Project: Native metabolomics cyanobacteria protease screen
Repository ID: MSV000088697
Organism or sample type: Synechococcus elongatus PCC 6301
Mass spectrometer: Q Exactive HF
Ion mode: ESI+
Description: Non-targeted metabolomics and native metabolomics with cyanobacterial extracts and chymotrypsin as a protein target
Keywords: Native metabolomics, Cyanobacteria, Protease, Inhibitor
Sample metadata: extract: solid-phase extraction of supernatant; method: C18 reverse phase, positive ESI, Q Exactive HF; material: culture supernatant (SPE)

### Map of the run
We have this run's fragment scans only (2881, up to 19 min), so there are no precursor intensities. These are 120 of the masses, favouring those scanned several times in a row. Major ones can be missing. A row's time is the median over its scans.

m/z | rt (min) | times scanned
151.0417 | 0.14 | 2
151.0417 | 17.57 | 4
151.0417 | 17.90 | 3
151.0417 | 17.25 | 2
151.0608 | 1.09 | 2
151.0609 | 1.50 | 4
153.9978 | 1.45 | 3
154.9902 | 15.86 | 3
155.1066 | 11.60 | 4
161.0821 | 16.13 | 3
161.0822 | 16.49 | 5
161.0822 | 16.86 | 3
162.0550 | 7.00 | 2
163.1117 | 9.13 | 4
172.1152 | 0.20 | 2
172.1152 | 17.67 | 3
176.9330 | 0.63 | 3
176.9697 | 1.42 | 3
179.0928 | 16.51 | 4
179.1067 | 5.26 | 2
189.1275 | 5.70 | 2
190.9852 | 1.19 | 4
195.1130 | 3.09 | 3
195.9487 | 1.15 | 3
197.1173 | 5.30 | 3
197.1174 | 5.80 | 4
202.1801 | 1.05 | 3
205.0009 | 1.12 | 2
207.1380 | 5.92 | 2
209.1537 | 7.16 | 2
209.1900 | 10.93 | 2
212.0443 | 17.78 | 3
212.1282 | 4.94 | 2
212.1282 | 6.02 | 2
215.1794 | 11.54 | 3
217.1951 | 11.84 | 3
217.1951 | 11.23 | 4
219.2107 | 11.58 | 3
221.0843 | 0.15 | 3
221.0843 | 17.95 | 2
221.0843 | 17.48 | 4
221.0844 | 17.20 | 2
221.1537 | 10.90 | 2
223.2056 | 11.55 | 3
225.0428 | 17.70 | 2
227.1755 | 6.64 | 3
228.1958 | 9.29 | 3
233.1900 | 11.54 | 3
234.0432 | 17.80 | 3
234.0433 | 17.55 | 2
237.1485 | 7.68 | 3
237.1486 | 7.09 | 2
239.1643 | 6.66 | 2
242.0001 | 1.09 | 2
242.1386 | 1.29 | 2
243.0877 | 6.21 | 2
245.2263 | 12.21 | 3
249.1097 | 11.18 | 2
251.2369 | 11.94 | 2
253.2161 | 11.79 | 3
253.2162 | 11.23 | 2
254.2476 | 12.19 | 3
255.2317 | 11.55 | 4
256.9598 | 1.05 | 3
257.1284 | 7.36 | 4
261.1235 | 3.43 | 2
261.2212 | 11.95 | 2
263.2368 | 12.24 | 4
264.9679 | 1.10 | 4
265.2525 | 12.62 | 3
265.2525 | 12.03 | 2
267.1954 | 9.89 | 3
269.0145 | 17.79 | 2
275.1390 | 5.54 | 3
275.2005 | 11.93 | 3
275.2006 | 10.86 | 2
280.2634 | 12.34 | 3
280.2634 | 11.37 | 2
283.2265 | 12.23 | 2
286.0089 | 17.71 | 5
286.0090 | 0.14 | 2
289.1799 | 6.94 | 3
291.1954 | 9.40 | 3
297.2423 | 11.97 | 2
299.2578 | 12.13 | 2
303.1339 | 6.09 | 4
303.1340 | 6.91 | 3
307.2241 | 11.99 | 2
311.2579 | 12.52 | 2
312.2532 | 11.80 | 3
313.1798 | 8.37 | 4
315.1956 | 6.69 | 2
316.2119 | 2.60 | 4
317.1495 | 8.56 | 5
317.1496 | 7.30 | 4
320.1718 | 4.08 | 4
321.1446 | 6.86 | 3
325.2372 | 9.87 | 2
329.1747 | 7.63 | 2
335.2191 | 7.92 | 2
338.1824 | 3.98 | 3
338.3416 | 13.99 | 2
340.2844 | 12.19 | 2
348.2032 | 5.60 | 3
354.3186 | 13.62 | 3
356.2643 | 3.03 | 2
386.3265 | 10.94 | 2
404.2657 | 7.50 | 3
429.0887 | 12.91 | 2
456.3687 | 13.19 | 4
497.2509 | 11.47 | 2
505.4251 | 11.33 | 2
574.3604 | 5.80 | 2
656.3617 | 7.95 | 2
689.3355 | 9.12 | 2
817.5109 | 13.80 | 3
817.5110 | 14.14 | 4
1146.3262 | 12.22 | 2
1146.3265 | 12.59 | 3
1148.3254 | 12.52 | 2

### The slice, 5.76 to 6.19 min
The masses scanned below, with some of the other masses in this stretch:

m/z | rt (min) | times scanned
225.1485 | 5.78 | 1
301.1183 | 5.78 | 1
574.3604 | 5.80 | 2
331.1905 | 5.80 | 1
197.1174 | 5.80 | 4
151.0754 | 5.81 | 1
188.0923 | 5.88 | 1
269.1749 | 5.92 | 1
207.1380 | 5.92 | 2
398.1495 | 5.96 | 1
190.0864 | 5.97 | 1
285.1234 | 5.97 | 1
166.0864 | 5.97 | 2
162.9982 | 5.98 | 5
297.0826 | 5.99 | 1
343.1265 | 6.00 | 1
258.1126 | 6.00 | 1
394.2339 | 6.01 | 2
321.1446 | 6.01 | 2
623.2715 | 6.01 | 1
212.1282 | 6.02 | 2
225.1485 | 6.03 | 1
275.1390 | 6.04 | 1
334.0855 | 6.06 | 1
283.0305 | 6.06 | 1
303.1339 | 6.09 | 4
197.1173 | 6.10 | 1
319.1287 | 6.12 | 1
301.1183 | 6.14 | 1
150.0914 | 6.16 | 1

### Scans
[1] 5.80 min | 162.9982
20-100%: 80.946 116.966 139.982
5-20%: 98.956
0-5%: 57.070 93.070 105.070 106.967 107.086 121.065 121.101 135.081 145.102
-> Likely inorganic or metal-containing ion. (p = 0.80)

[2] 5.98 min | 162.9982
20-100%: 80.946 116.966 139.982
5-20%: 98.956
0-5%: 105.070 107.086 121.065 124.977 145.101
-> Likely inorganic or metal-containing ion. (p = 0.80)

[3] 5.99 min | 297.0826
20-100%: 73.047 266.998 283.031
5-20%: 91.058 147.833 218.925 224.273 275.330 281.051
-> Probably not a sample metabolite as such: iron adduct ion, FeC10H25O4S+. (p = 0.68)

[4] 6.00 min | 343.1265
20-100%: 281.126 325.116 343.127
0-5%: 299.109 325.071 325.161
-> Ion formula C16H20N2NaO5+; adduct and structure open. This ion alone may not settle the call.

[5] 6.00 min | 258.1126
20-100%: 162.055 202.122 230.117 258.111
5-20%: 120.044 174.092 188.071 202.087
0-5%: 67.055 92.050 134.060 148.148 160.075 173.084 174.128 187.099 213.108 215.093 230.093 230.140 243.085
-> Small ions: 92.050 C6H6N+, 67.055 C5H7+.

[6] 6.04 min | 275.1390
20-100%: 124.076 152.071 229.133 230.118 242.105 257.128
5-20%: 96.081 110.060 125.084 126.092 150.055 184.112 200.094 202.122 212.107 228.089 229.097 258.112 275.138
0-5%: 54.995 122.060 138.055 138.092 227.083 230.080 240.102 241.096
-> Ion C15H19N2O3+, likely [M+H]+ of C15H18N2O3; structure open. (p = 0.75).
Annotated peaks: 96.081 C6H10N+ | 110.060 C6H8NO+ | 122.060 C7H8NO+ | 124.076 C7H10NO+ | 126.092 C7H12NO+ | 138.055 C7H8NO2+ | 138.092 C8H12NO+ | 150.055 C8H8NO2+ | 152.071 C8H10NO2+ | 184.112 C13H14N+ (loss of C2H5NO3) | 202.122 C13H16NO+ (loss of C2H3NO2) | 212.107 C14H14NO+ (loss of CH5NO2) | 229.097 C13H13N2O2+ (loss of C2H6O) | 230.118 C14H16NO2+ (loss of CH3NO) | 240.102 C15H14NO2+ (loss of H2O + NH3) | 242.105 C14H14N2O2+• | 257.128 C15H17N2O2+ (loss of H2O) | 258.112 C15H16NO3+ (loss of NH3) | 275.138 C15H19N2O3+ precursor

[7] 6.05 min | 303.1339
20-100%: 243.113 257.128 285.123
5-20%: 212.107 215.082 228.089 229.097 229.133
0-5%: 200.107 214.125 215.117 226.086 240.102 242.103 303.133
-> Ion C16H19N2O4+, likely [M+H]+ of C16H18N2O4; structure open. (p = 0.97).
Structure candidates for C16H18N2O4 [M+H]+, most likely first: C=CC1=C(C)C(=CC2=C(C)C(CCC(=O)O)C(=O)N2)NC1=O, p=0.23 | C=CC1=C(C)C(=O)NC1=CC1=C(C)C(CCC(=O)O)C(=O)N1, p=0.23 | something else, p=0.54
Annotated peaks: 212.107 C14H14NO+ (loss of C2H5NO3) | 215.082 C12H11N2O2+ (loss of C4H8O2) | 229.097 C13H13N2O2+ (loss of C3H6O2) | 229.133 C14H17N2O+ (loss of C2H2O3) | 243.113 C14H15N2O2+ (loss of C2H4O2) | 257.128 C15H17N2O2+ (loss of CH2O2) | 303.133 C16H19N2O4+ precursor

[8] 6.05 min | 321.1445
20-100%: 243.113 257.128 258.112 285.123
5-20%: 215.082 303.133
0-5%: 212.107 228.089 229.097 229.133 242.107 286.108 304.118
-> Ion C16H21N2O5+, likely [M+H]+ of C16H20N2O5; structure open. (p = 0.89).
Annotated peaks: 215.082 C12H11N2O2+ | 243.113 C14H15N2O2+ (loss of C2H6O3) | 257.128 C15H17N2O2+ (loss of CH2O2 + H2O) | 258.112 C15H16NO3+ (loss of CH5NO2) | 285.123 C16H17N2O3+ (loss of 2 H2O)

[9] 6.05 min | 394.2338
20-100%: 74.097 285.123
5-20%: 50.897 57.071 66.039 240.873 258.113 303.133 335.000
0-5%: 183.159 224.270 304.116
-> Small ions: 74.097 C4H12N+, 57.071 C4H9+.

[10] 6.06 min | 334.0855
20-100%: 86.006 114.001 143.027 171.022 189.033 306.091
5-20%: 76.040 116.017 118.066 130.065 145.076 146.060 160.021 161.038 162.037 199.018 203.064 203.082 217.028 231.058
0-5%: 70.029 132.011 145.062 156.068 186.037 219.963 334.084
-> Ion C15H16N3O4S+, likely [M+H]+ of C15H15N3O4S; structure open. (p = 0.87). Class: Carboxylic acids and derivatives.
Structure candidates for C15H15N3O4S [M+H]+, most likely first: O=C(O)CNC(=O)C1CSC(c2c[nH]c3ccccc23)C(=O)N1 (in silico), p=0.15 | O=CN1C(C(=O)NCC(=O)O)CSC1c1c[nH]c2ccccc12 (in silico), p=0.03 | something else, p=0.82
Annotated peaks: 76.040 C2H6NO2+ | 86.006 C3H4NS+ | 114.001 C4H4NOS+ | 116.017 C4H6NOS+ | 118.066 C8H8N+ | 130.065 C9H8N+ | 143.027 C5H7N2OS+ | 145.076 C9H9N2+ | 146.060 C9H8NO+ | 160.021 C9H6NS+ | 161.038 C5H9N2O2S+ | 162.037 C9H8NS+ | 171.022 C6H7N2O2S+ | 189.033 C6H9N2O3S+ | 199.018 C7H7N2O3S+ | 203.064 C11H11N2S+ | 203.082 C11H11N2O2+ | 306.091 C14H16N3O3S+ (loss of CO) | 334.084 C15H16N3O4S+ precursor

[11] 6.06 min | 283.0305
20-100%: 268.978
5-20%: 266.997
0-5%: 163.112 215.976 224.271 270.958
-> Likely inorganic or metal-containing ion. (p = 0.80)

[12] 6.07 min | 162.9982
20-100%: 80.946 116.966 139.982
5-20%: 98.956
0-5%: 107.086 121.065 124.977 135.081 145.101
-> Likely inorganic or metal-containing ion. (p = 0.80)

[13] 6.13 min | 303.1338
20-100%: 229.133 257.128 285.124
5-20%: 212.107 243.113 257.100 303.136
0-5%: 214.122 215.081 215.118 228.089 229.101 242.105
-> Elutes with scan 8, and together they fit one molecule, C16H20N2O5, as [M+H]+ there and [M+H-H2O]+ here. That would make the ion C16H19N2O4+.

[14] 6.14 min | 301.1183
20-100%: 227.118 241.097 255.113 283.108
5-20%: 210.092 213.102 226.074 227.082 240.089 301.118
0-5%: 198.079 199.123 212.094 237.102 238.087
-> Ion C16H17N2O4+, likely [M+H]+ of C16H16N2O4; structure open. (p = 0.89).
Structure candidates for C16H16N2O4 [M+H]+, most likely first: C=CC1=C(C)C(=CC2=NC(=O)C(CCC(=O)O)=C2C)NC1=O, p=0.13 | something else, p=0.87
Annotated peaks: 210.092 C14H12NO+ (loss of C2H5NO3) | 213.102 C13H13N2O+ (loss of C3H4O3) | 227.082 C13H11N2O2+ (loss of C3H6O2) | 227.118 C14H15N2O+ (loss of C2H2O3) | 241.097 C14H13N2O2+ (loss of C2H4O2) | 255.113 C15H15N2O2+ (loss of CH2O2) | 283.108 C16H15N2O3+ (loss of H2O) | 301.118 C16H17N2O4+ precursor

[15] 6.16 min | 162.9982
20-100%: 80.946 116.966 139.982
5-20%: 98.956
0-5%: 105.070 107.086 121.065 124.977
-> Likely inorganic or metal-containing ion. (p = 0.80)

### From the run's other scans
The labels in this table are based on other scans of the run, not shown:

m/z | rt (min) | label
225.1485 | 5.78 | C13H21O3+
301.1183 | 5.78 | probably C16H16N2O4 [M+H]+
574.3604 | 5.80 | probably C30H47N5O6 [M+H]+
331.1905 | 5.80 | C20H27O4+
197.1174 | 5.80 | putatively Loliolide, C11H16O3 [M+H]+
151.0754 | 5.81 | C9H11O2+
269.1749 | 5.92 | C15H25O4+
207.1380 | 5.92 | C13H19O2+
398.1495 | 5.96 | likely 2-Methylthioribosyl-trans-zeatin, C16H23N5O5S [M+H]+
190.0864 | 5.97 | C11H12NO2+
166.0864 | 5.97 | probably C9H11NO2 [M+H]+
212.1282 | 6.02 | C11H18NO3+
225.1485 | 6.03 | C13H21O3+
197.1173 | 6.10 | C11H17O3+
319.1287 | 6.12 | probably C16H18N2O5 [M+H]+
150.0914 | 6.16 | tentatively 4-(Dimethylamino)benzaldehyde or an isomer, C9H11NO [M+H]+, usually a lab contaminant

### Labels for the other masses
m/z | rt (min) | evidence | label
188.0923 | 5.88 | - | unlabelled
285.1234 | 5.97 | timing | probably [M+H-2H2O]+ of the molecule that gives 321.1446 (C16H20N2O5)
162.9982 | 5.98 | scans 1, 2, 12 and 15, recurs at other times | probably an inorganic or metal-containing ion (perhaps background, or a peak's tail)
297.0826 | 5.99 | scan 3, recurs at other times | probably an iron adduct ion (perhaps background, or a peak's tail)
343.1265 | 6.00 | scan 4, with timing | probably [M+Na]+ of the molecule that gives 321.1446 (C16H20N2O5)
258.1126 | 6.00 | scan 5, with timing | probably [M+H-NH3]+ of the molecule that gives 275.1390 (C15H18N2O3)
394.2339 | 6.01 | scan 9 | unlabelled
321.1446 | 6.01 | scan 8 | probably C16H20N2O5 [M+H]+
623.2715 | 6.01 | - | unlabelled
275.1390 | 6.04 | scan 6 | probably C15H18N2O3 [M+H]+
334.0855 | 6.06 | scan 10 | probably C15H15N3O4S [M+H]+
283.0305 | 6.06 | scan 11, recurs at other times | probably an inorganic or metal-containing ion (perhaps background, or a peak's tail)
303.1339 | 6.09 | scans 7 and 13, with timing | probably [M+H-H2O]+ of the molecule that gives 321.1446 (C16H20N2O5)
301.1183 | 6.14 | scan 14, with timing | probably [M+H-H2O]+ of the molecule that gives 319.1287 (C16H18N2O5)

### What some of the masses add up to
- At 6.01 min, 4 masses probably come from one molecule, C16H20N2O5: 321.1446 [M+H]+, 343.1265 [M+Na]+, 303.1339 [M+H-H2O]+ and 285.1234 [M+H-2H2O]+.
- At 6.04 min, 2 masses probably come from one molecule, C15H18N2O3: 275.1390 [M+H]+ and 258.1126 [M+H-NH3]+.
- At 6.12 min, 2 masses probably come from one molecule, C16H18N2O5: 319.1287 [M+H]+ and 301.1183 [M+H-H2O]+.